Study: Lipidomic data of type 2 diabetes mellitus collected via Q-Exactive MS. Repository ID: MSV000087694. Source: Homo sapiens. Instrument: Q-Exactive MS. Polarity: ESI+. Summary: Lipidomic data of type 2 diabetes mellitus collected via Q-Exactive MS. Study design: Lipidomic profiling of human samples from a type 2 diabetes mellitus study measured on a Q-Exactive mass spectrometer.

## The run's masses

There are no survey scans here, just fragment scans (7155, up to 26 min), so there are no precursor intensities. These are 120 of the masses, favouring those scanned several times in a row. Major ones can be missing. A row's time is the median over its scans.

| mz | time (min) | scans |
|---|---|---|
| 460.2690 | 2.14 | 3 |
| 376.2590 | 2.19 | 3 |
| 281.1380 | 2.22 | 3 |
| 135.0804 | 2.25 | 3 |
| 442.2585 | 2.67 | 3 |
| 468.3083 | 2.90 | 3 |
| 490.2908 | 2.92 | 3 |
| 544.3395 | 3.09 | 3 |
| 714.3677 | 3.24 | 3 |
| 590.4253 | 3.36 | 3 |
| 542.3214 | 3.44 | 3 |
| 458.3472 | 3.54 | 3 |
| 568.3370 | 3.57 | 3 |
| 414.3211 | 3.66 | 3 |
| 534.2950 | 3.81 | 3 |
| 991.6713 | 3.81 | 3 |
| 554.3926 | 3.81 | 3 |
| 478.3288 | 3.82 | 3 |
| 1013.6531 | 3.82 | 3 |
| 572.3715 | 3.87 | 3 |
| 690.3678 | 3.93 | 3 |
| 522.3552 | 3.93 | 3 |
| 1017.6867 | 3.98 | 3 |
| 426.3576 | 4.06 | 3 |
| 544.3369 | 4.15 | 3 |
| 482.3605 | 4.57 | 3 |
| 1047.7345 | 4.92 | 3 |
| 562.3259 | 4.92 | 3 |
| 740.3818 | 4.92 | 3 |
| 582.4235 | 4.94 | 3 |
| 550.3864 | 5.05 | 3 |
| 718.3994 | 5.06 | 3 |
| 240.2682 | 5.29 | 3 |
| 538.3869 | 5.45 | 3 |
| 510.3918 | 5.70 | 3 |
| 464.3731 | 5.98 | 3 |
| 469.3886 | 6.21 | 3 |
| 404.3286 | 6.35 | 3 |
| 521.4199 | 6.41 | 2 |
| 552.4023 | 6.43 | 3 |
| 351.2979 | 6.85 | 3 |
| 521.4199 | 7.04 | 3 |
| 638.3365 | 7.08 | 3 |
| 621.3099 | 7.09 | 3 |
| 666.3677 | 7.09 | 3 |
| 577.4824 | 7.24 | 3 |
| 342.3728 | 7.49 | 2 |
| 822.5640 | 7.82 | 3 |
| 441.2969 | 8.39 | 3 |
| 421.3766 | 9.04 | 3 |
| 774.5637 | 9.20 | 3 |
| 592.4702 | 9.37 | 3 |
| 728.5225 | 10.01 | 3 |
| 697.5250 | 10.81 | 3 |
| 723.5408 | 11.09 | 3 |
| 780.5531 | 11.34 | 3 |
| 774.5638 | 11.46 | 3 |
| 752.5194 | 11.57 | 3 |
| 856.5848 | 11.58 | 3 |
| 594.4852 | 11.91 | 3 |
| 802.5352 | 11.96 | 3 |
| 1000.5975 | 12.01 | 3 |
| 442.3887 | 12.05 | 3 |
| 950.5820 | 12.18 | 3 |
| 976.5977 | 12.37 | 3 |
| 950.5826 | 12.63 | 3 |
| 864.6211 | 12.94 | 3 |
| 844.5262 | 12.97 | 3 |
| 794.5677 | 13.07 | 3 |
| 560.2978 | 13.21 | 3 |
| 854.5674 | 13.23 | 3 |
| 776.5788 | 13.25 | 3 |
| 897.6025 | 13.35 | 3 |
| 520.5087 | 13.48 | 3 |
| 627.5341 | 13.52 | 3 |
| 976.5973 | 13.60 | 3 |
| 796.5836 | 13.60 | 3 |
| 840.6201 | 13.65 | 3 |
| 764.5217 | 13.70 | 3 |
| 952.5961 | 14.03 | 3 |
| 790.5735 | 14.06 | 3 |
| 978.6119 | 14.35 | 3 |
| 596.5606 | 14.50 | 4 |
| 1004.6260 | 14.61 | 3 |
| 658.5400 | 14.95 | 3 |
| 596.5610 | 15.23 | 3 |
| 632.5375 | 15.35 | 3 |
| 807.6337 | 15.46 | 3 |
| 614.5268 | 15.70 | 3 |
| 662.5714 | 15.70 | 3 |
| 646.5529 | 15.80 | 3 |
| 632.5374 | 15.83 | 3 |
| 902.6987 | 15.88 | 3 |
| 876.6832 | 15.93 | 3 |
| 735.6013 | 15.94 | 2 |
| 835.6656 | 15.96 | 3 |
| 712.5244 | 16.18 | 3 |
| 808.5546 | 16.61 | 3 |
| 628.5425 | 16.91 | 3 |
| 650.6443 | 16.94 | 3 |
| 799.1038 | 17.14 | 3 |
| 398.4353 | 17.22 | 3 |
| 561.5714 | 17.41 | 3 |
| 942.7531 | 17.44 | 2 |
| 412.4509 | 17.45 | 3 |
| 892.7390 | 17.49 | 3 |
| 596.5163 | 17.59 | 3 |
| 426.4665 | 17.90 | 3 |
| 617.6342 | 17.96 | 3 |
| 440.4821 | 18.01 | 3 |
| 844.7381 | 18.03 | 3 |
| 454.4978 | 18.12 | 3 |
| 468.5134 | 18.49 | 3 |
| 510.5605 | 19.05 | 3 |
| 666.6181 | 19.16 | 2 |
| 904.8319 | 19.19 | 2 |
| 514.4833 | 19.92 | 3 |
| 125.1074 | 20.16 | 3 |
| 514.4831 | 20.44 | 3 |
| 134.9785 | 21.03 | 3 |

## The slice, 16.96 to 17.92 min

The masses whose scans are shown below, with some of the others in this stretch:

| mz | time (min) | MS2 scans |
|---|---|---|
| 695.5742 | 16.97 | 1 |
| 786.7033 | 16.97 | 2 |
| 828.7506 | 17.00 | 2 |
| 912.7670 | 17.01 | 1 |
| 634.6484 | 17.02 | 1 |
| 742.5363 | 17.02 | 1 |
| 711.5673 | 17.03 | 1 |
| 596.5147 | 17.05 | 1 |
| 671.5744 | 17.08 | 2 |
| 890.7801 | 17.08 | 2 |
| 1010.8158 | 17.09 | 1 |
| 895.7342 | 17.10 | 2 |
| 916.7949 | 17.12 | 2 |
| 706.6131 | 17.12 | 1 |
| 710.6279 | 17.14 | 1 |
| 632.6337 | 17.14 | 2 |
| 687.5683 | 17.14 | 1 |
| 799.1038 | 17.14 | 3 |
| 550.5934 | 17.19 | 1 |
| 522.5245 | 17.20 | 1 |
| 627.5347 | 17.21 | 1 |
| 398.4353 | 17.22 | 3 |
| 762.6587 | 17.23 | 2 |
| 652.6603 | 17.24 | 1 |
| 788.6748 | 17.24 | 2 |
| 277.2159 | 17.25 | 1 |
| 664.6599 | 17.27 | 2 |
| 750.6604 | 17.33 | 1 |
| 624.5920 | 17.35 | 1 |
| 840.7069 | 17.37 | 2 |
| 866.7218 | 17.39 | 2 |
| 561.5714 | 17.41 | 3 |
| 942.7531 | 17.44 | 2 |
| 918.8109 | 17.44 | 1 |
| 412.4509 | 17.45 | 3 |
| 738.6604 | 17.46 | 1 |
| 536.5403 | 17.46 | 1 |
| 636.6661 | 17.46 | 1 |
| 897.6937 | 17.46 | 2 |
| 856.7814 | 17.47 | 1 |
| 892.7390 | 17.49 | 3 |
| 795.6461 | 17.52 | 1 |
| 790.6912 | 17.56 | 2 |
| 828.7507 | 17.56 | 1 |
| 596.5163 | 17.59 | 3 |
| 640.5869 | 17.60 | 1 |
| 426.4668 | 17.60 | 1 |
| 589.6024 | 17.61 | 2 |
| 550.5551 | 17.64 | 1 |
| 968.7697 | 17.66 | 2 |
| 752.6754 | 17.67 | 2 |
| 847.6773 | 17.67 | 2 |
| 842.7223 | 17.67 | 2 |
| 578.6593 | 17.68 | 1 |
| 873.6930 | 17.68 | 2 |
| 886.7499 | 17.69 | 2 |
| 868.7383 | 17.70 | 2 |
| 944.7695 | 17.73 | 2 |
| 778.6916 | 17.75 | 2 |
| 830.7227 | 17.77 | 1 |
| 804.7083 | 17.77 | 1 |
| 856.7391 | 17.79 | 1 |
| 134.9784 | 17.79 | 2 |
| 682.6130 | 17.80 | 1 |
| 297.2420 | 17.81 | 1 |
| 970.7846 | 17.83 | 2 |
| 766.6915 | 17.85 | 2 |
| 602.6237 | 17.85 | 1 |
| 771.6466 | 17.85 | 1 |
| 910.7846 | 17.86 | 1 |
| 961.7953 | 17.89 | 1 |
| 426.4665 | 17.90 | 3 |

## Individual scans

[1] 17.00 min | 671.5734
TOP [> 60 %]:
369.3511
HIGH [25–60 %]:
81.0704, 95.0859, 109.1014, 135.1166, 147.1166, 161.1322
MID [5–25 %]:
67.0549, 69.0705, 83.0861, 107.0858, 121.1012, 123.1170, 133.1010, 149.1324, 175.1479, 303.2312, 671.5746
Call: Ion formula probably C47H75O2+. Confidence 0.46.
Peak assignments:
  671.5746 precursor
  175.1479 C13H19+
  161.1322 C12H17+
  149.1324 C11H17+
  147.1166 C11H15+
  135.1166 C10H15+
  133.1010 C10H13+
  123.1170 C9H15+
  121.1012 C9H13+
  109.1014 C8H13+
  107.0858 C8H11+
  95.0859 C7H11+
  83.0861 C6H11+
  81.0704 C6H9+
  69.0705 C5H9+
  67.0549 C5H7+

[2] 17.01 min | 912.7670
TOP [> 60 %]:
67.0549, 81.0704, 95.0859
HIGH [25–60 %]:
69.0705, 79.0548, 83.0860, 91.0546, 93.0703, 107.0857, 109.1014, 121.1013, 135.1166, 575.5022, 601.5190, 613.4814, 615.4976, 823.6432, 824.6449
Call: Ion formula probably C57H102NO7+.
Peak assignments:
  601.5190 C39H69O4+
  135.1166 C10H15+
  121.1013 C9H13+
  109.1014 C8H13+
  107.0857 C8H11+
  95.0859 C7H11+
  93.0703 C7H9+
  91.0546 C7H7+
  83.0860 C6H11+
  81.0704 C6H9+
  79.0548 C6H7+
  69.0705 C5H9+
  67.0549 C5H7+

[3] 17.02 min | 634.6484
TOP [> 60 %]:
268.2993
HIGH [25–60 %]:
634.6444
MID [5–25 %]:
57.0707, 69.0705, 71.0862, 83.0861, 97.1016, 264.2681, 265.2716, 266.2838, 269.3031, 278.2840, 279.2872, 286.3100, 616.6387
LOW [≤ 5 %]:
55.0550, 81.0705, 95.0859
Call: The ion is C42H84NO2+.

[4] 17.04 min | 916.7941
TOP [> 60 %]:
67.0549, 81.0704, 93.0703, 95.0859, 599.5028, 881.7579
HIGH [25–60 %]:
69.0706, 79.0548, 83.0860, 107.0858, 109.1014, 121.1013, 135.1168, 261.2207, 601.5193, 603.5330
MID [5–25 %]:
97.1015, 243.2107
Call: Ion formula probably C57H106NO7+.
Peak assignments:
  601.5193 C39H69O4+
  243.2107 C18H27+
  135.1168 C10H15+
  121.1013 C9H13+
  109.1014 C8H13+
  107.0858 C8H11+
  97.1015 C7H13+
  95.0859 C7H11+
  93.0703 C7H9+
  83.0860 C6H11+
  81.0704 C6H9+
  79.0548 C6H7+
  69.0706 C5H9+
  67.0549 C5H7+

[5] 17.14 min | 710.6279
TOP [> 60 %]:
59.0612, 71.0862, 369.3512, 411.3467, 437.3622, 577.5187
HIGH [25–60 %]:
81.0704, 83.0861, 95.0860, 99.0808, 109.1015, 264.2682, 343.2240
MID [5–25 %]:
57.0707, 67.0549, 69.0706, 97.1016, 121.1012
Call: triacylglycerol; TG 40:1; C43H80O6; [M+NH4]+. Sum composition; the individual chains are not resolved.
Peak assignments:
  577.5187 C37H69O4+ (C6H15NO2 lost)
  411.3467 C25H47O4+
  121.1012 C9H13+
  109.1015 C8H13+
  99.0808 C6H11O+
  97.1016 C7H13+
  95.0860 C7H11+
  83.0861 C6H11+
  81.0704 C6H9+
  71.0862 C5H11+
  69.0706 C5H9+
  67.0549 C5H7+
  57.0707 C4H9+

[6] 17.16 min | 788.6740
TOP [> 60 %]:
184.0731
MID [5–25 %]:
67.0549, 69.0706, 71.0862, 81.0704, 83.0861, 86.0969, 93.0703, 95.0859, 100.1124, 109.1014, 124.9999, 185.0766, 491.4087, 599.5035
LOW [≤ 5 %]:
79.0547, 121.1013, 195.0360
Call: Precursor ion composition C49H90NO6+; no structure assigned.
Peak assignments:
  599.5035 C39H67O4+ (C10H23NO2 lost)
  121.1013 C9H13+
  109.1014 C8H13+
  100.1124 C6H14N+
  95.0859 C7H11+
  93.0703 C7H9+
  86.0969 C5H12N+
  83.0861 C6H11+
  81.0704 C6H9+
  79.0547 C6H7+
  71.0862 C5H11+
  69.0706 C5H9+
  67.0549 C5H7+

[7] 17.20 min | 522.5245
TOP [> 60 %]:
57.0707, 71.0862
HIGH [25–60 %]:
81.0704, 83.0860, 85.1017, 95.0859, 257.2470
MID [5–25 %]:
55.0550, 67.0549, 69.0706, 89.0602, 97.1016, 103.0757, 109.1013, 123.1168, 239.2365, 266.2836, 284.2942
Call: The ion is C34H68NO2+. Confidence 0.92.
Peak assignments:
  123.1168 C9H15+
  109.1013 C8H13+
  103.0757 C5H11O2+
  97.1016 C7H13+
  95.0859 C7H11+
  85.1017 C6H13+
  83.0860 C6H11+
  81.0704 C6H9+
  71.0862 C5H11+
  69.0706 C5H9+
  67.0549 C5H7+
  57.0707 C4H9+
  55.0550 C4H7+

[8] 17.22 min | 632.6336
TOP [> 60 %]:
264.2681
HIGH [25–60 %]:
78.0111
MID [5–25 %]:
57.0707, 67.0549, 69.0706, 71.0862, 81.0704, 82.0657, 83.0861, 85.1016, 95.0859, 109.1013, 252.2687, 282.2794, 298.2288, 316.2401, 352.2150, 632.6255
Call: Cer 18:1;O2/24:0, C42H83NO3, [M+H-H2O]+; ceramide by its class-specific fragments.
Peak assignments:
  282.2794 C18H36NO+
  252.2687 C17H34N+
  109.1013 C8H13+
  95.0859 C7H11+
  85.1016 C6H13+
  83.0861 C6H11+
  82.0657 C5H8N+
  81.0704 C6H9+
  71.0862 C5H11+
  69.0706 C5H9+
  67.0549 C5H7+
  57.0707 C4H9+

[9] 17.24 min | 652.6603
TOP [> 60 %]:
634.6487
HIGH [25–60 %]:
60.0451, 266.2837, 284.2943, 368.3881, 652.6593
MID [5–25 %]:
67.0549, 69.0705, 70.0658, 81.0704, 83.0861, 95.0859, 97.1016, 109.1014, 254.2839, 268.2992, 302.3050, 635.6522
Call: Likely the lipid Cer 42:0;O2 (C42H85NO3, [M+H]+).

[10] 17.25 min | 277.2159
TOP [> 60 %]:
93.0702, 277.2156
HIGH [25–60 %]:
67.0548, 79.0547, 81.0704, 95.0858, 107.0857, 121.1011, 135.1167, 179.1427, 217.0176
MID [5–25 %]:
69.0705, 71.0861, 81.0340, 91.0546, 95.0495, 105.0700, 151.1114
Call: The ion is C18H29O2+. Confidence 1.00.
Peak assignments:
  277.2156 precursor
  179.1427 C12H19O+ (C6H10O lost)
  151.1114 C10H15O+ (C8H14O lost)
  135.1167 C10H15+ (C8H14O2 lost)
  121.1011 C9H13+ (C9H16O2 lost)
  107.0857 C8H11+ (C10H18O2 lost)
  105.0700 C8H9+ (C10H20O2 lost)
  95.0858 C7H11+ (C11H18O2 lost)
  95.0495 C6H7O+ (C12H22O lost)
  93.0702 C7H9+ (C11H20O2 lost)
  91.0546 C7H7+ (C11H22O2 lost)
  81.0704 C6H9+ (C12H20O2 lost)
  81.0340 C5H5O+ (C13H24O lost)
  79.0547 C6H7+ (C12H22O2 lost)
  71.0861 C5H11+
  69.0705 C5H9+
  67.0548 C5H7+

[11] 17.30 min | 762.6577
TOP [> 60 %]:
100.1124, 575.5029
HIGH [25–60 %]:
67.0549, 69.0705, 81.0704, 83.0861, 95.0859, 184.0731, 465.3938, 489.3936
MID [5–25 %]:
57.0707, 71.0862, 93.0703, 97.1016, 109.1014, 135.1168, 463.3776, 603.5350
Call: Precursor ion composition C47H88NO6+; no structure assigned.
Peak assignments:
  603.5350 C39H71O4+ (C8H17NO2 lost)
  489.3936 C31H53O4+
  465.3938 C29H53O4+
  135.1168 C10H15+
  109.1014 C8H13+
  100.1124 C6H14N+
  97.1016 C7H13+
  95.0859 C7H11+
  93.0703 C7H9+
  83.0861 C6H11+
  81.0704 C6H9+
  71.0862 C5H11+
  69.0705 C5H9+
  67.0549 C5H7+
  57.0707 C4H9+

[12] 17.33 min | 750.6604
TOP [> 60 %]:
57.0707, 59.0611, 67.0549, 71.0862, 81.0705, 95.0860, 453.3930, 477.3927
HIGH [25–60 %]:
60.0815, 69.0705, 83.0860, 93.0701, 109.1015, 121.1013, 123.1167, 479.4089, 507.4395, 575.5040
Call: The ion is C46H88NO6+. Confidence 0.98. Class: Glycerolipids.
Peak assignments:
  575.5040 C37H67O4+ (C9H21NO2 lost)
  123.1167 C9H15+
  121.1013 C9H13+
  109.1015 C8H13+
  95.0860 C7H11+
  93.0701 C7H9+
  83.0860 C6H11+
  81.0705 C6H9+
  71.0862 C5H11+
  69.0705 C5H9+
  67.0549 C5H7+
  57.0707 C4H9+

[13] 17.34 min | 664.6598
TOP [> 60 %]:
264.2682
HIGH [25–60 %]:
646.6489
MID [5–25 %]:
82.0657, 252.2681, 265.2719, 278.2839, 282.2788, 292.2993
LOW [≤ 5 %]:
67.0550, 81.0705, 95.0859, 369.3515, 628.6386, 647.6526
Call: Cer 18:1;O2/25:0, C43H85NO3, [M+H]+; ceramide by its class-specific fragments. Double-bond positions are not determined.
Peak assignments:
  95.0859 C7H11+
  82.0657 C5H8N+
  81.0705 C6H9+

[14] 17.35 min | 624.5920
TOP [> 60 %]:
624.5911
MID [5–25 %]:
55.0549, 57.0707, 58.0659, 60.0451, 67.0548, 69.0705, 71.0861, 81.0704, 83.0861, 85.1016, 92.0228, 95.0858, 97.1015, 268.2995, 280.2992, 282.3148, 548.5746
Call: The ion is C39H78NO4+. Confidence 0.96.
Peak assignments:
  624.5911 precursor
  97.1015 C7H13+
  95.0858 C7H11+
  85.1016 C6H13+
  83.0861 C6H11+
  81.0704 C6H9+
  71.0861 C5H11+
  69.0705 C5H9+
  67.0548 C5H7+
  60.0451 C2H6NO+
  58.0659 C3H8N+
  57.0707 C4H9+
  55.0549 C4H7+

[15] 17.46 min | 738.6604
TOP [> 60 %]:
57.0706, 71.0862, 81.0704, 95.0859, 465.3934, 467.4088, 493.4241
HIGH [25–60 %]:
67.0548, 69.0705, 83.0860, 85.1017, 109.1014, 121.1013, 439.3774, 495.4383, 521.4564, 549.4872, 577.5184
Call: The ion is C45H88NO6+. Confidence 1.00.
Peak assignments:
  521.4564 C33H61O4+
  121.1013 C9H13+
  109.1014 C8H13+
  95.0859 C7H11+
  85.1017 C6H13+
  83.0860 C6H11+
  81.0704 C6H9+
  71.0862 C5H11+
  69.0705 C5H9+
  67.0548 C5H7+
  57.0706 C4H9+

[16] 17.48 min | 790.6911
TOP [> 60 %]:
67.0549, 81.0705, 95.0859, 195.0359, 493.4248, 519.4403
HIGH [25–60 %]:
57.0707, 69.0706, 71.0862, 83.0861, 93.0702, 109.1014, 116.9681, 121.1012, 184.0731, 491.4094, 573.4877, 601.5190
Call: Formula only (level 4): ion C49H92NO6+; adduct uncertain.
Peak assignments:
  601.5190 C39H69O4+ (C10H23NO2 lost)
  573.4877 C37H65O4+
  493.4248 C31H57O4+
  491.4094 C31H55O4+
  121.1012 C9H13+
  109.1014 C8H13+
  95.0859 C7H11+
  93.0702 C7H9+
  83.0861 C6H11+
  81.0705 C6H9+
  71.0862 C5H11+
  69.0706 C5H9+
  67.0549 C5H7+
  57.0707 C4H9+

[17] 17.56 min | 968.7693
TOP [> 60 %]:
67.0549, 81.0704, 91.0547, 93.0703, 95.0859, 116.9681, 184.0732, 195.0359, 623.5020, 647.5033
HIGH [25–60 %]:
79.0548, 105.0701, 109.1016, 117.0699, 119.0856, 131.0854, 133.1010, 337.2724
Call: Formula only (level 4): ion C63H102NO6+; adduct uncertain.
Peak assignments:
  647.5033 C43H67O4+
  133.1010 C10H13+
  131.0854 C10H11+
  119.0856 C9H11+
  117.0699 C9H9+
  109.1016 C8H13+
  105.0701 C8H9+
  95.0859 C7H11+
  93.0703 C7H9+
  91.0547 C7H7+
  81.0704 C6H9+
  79.0548 C6H7+
  67.0549 C5H7+

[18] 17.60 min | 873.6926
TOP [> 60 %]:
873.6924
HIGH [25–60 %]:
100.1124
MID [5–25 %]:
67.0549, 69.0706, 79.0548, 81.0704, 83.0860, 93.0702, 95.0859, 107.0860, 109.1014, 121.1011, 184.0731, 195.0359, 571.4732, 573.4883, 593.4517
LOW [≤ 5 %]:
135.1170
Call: The ion is C55H94NaO6+. Confidence 0.94. Class: Glycerolipids.
Peak assignments:
  873.6924 precursor
  571.4732 C37H63O4+
  135.1170 C10H15+
  121.1011 C9H13+
  109.1014 C8H13+
  107.0860 C8H11+
  95.0859 C7H11+
  93.0702 C7H9+
  83.0860 C6H11+
  81.0704 C6H9+
  79.0548 C6H7+
  69.0706 C5H9+
  67.0549 C5H7+

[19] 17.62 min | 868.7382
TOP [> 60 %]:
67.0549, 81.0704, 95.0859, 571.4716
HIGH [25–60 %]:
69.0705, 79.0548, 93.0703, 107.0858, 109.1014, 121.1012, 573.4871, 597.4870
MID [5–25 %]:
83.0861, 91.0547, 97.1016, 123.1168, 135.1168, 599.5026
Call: Lipid: TG 52:6 (C55H94O6, [M+NH4]+). Sum composition; the individual chains are not resolved.
Peak assignments:
  135.1168 C10H15+
  123.1168 C9H15+
  121.1012 C9H13+
  109.1014 C8H13+
  107.0858 C8H11+
  97.1016 C7H13+
  95.0859 C7H11+
  93.0703 C7H9+
  91.0547 C7H7+
  83.0861 C6H11+
  81.0704 C6H9+
  79.0548 C6H7+
  69.0705 C5H9+
  67.0549 C5H7+

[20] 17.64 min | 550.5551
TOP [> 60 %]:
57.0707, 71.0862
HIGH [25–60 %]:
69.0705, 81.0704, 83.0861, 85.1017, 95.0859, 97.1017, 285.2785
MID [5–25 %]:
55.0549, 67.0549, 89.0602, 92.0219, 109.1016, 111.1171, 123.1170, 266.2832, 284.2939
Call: The ion is C36H72NO2+. Confidence 0.94.
Peak assignments:
  123.1170 C9H15+
  111.1171 C8H15+
  109.1016 C8H13+
  97.1017 C7H13+
  95.0859 C7H11+
  85.1017 C6H13+
  83.0861 C6H11+
  81.0704 C6H9+
  71.0862 C5H11+
  69.0705 C5H9+
  67.0549 C5H7+
  57.0707 C4H9+
  55.0549 C4H7+

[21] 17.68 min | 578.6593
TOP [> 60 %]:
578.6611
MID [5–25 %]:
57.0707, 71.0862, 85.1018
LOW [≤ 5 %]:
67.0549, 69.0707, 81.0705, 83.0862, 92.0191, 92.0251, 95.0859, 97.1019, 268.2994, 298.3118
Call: The ion is C40H84N+. Confidence 0.99.
Peak assignments:
  578.6611 precursor
  97.1019 C7H13+
  85.1018 C6H13+
  83.0862 C6H11+
  71.0862 C5H11+
  69.0707 C5H9+
  57.0707 C4H9+

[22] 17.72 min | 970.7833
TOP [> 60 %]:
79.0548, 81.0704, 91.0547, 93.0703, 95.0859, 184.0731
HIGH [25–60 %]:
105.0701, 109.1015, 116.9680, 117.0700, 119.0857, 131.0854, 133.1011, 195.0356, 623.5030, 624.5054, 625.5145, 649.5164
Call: The ion is best explained as C63H104NO6+.
Peak assignments:
  623.5030 C41H67O4+
  133.1011 C10H13+
  131.0854 C10H11+
  119.0857 C9H11+
  117.0700 C9H9+
  109.1015 C8H13+
  105.0701 C8H9+
  95.0859 C7H11+
  93.0703 C7H9+
  91.0547 C7H7+
  81.0704 C6H9+
  79.0548 C6H7+

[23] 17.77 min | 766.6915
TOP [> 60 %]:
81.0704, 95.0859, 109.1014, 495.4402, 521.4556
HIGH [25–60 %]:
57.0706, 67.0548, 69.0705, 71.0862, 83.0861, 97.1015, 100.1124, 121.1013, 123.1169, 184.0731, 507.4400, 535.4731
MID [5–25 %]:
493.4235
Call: Formula only (level 4): ion C47H92NO6+; adduct uncertain.
Peak assignments:
  535.4731 C34H63O4+
  123.1169 C9H15+
  121.1013 C9H13+
  109.1014 C8H13+
  100.1124 C6H14N+
  97.1015 C7H13+
  95.0859 C7H11+
  83.0861 C6H11+
  81.0704 C6H9+
  71.0862 C5H11+
  69.0705 C5H9+
  67.0548 C5H7+
  57.0706 C4H9+

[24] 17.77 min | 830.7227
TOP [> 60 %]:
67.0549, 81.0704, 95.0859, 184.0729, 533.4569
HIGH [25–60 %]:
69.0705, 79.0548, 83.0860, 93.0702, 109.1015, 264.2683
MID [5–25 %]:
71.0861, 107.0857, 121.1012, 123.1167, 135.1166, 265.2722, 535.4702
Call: Formula only (level 4): ion C52H96NO6+; adduct uncertain.
Peak assignments:
  533.4569 C34H61O4+
  264.2683 C18H34N+
  135.1166 C10H15+
  123.1167 C9H15+
  121.1012 C9H13+
  109.1015 C8H13+
  107.0857 C8H11+
  95.0859 C7H11+
  93.0702 C7H9+
  83.0860 C6H11+
  81.0704 C6H9+
  79.0548 C6H7+
  71.0861 C5H11+
  69.0705 C5H9+
  67.0549 C5H7+

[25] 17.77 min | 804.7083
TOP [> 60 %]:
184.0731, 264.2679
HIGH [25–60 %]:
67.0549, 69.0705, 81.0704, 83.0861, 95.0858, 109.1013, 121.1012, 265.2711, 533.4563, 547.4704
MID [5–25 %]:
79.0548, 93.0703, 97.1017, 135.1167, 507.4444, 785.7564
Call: The ion is best explained as C50H94NO6+.
Peak assignments:
  533.4563 C34H61O4+
  135.1167 C10H15+
  121.1012 C9H13+
  109.1013 C8H13+
  97.1017 C7H13+
  95.0858 C7H11+
  93.0703 C7H9+
  83.0861 C6H11+
  81.0704 C6H9+
  79.0548 C6H7+
  69.0705 C5H9+
  67.0549 C5H7+

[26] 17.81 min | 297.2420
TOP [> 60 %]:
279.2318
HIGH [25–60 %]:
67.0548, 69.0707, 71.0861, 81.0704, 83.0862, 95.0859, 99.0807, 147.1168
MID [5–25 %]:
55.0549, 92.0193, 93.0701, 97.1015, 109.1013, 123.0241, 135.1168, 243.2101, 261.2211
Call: The ion is C18H33O3+. Confidence 1.00.
Peak assignments:
  279.2318 C18H31O2+ (H2O lost)
  261.2211 C18H29O+ (2 H2O lost)
  147.1168 C11H15+
  135.1168 C10H15+ (C8H18O3 lost)
  109.1013 C8H13+ (C10H20O3 lost)
  99.0807 C6H11O+ (C12H22O2 lost)
  97.1015 C7H13+
  95.0859 C7H11+
  93.0701 C7H9+
  83.0862 C6H11+
  81.0704 C6H9+
  71.0861 C5H11+
  69.0707 C5H9+
  67.0548 C5H7+
  55.0549 C4H7+

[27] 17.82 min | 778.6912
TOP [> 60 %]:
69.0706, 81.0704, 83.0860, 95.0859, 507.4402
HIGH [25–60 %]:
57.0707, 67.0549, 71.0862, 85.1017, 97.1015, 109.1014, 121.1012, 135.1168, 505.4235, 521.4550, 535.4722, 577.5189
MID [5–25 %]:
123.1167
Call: The ion is C48H92NO6+. Confidence 1.00.
Peak assignments:
  577.5189 C37H69O4+
  535.4722 C34H63O4+
  135.1168 C10H15+
  123.1167 C9H15+
  121.1012 C9H13+
  109.1014 C8H13+
  97.1015 C7H13+
  95.0859 C7H11+
  85.1017 C6H13+
  83.0860 C6H11+
  81.0704 C6H9+
  71.0862 C5H11+
  69.0706 C5H9+
  67.0549 C5H7+
  57.0707 C4H9+

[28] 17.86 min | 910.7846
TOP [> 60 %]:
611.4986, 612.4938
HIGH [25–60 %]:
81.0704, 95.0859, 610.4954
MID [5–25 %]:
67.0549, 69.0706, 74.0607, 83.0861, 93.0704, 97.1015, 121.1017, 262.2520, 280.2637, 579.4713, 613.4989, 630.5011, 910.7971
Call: Ion formula probably C58H104NO6+. Confidence 0.53.
Peak assignments:
  910.7971 precursor
  610.4954 C40H66O4+•
  280.2637 C18H34NO+
  121.1017 C9H13+
  97.1015 C7H13+
  95.0859 C7H11+
  93.0704 C7H9+
  83.0861 C6H11+
  81.0704 C6H9+
  69.0706 C5H9+
  67.0549 C5H7+

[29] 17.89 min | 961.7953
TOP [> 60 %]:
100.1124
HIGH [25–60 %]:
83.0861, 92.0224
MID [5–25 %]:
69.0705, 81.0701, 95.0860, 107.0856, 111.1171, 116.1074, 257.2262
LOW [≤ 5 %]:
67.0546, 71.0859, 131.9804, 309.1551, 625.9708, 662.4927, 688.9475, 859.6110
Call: The ion is C61H105N2O6+. This ion alone may not settle the call. Confidence 0.94.
Peak assignments:
  257.2262 C19H29+
  116.1074 C6H14NO+
  111.1171 C8H15+
  107.0856 C8H11+
  100.1124 C6H14N+
  95.0860 C7H11+
  83.0861 C6H11+
  81.0701 C6H9+
  69.0705 C5H9+
  67.0546 C5H7+

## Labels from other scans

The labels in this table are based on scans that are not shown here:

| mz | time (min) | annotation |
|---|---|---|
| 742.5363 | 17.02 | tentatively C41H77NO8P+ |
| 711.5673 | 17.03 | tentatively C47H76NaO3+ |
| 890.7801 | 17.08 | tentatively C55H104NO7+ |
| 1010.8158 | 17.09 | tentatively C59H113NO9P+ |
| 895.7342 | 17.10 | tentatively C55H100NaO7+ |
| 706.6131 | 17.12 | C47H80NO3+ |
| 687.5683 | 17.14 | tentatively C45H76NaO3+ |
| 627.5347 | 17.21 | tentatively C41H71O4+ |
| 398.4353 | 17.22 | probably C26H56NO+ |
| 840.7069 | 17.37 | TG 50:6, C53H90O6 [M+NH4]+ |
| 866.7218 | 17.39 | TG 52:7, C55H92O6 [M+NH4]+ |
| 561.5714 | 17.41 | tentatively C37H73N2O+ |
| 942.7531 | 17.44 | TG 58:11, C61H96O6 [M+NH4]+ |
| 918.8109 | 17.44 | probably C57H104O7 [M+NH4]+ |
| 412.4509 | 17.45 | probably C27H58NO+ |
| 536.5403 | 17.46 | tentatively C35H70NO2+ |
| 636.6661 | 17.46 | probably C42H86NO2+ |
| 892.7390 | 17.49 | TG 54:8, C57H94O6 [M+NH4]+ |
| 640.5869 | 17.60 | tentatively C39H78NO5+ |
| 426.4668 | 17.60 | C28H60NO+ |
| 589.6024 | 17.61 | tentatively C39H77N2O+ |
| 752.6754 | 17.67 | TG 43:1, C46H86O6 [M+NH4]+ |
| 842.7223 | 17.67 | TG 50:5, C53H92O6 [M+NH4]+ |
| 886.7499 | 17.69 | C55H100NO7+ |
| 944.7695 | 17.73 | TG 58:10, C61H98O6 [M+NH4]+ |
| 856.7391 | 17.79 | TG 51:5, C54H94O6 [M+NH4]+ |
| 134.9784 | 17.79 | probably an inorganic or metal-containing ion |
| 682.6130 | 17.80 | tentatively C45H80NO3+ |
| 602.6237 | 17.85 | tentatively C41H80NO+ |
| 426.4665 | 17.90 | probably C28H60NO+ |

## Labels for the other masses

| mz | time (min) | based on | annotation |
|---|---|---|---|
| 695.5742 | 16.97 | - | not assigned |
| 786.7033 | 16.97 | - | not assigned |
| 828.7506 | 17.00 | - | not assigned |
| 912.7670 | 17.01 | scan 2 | tentatively C57H102NO7+ |
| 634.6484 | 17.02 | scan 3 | probably C42H84NO2+ |
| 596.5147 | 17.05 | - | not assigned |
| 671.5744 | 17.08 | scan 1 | tentatively C47H75O2+ |
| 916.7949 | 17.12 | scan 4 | tentatively C57H106NO7+ |
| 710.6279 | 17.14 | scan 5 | TG 40:1, C43H80O6 [M+NH4]+ |
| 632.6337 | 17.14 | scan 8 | Cer 18:1;O2/24:0, C42H83NO3 [M+H-H2O]+ |
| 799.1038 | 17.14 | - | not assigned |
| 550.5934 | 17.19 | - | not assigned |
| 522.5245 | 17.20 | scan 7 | C34H68NO2+ |
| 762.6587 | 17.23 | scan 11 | C47H88NO6+ |
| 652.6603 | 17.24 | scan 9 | likely Cer 42:0;O2, C42H85NO3 [M+H]+ |
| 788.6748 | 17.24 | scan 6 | C49H90NO6+ |
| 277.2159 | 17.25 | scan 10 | C18H29O2+ |
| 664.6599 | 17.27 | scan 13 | Cer 18:1;O2/25:0, C43H85NO3 [M+H]+ |
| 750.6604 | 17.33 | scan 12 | C46H88NO6+ |
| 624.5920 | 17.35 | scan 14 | C39H78NO4+ |
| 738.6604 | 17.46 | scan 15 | C45H88NO6+ |
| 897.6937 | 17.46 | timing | probably [M+Na]+ of the molecule that gives 892.7390 (TG 54:8) |
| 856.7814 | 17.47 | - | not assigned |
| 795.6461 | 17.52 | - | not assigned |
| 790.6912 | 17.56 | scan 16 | C49H92NO6+ |
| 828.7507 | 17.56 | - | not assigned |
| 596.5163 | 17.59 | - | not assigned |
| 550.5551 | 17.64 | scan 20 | C36H72NO2+ |
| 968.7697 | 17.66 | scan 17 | C63H102NO6+ |
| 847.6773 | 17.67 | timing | probably [M+Na]+ of the molecule that gives 842.7223 (TG 50:5) |
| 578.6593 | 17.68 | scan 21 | C40H84N+ |
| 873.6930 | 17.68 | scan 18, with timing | probably [M+Na]+ of the molecule that gives 868.7383 (TG 52:6) |
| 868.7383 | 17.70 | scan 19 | TG 52:6, C55H94O6 [M+NH4]+ |
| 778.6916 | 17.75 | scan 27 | C48H92NO6+ |
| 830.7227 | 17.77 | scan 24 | C52H96NO6+ |
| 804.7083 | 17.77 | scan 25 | C50H94NO6+ |
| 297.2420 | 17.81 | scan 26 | C18H33O3+ |
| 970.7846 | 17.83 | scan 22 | C63H104NO6+ |
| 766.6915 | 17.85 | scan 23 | C47H92NO6+ |
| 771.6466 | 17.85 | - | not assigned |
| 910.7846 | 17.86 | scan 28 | tentatively C58H104NO6+ |
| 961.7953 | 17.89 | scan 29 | probably C61H105N2O6+ |

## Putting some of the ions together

- At 17.49 min, 2 masses probably come from one molecule, TG 54:8 (C57H94O6): 892.7390 [M+NH4]+ and 897.6937 [M+Na]+.
- At 17.67 min, 2 masses probably come from one molecule, TG 50:5 (C53H92O6): 842.7223 [M+NH4]+ and 847.6773 [M+Na]+.
- At 17.70 min, 2 masses probably come from one molecule, TG 52:6 (C55H94O6): 868.7383 [M+NH4]+ and 873.6930 [M+Na]+.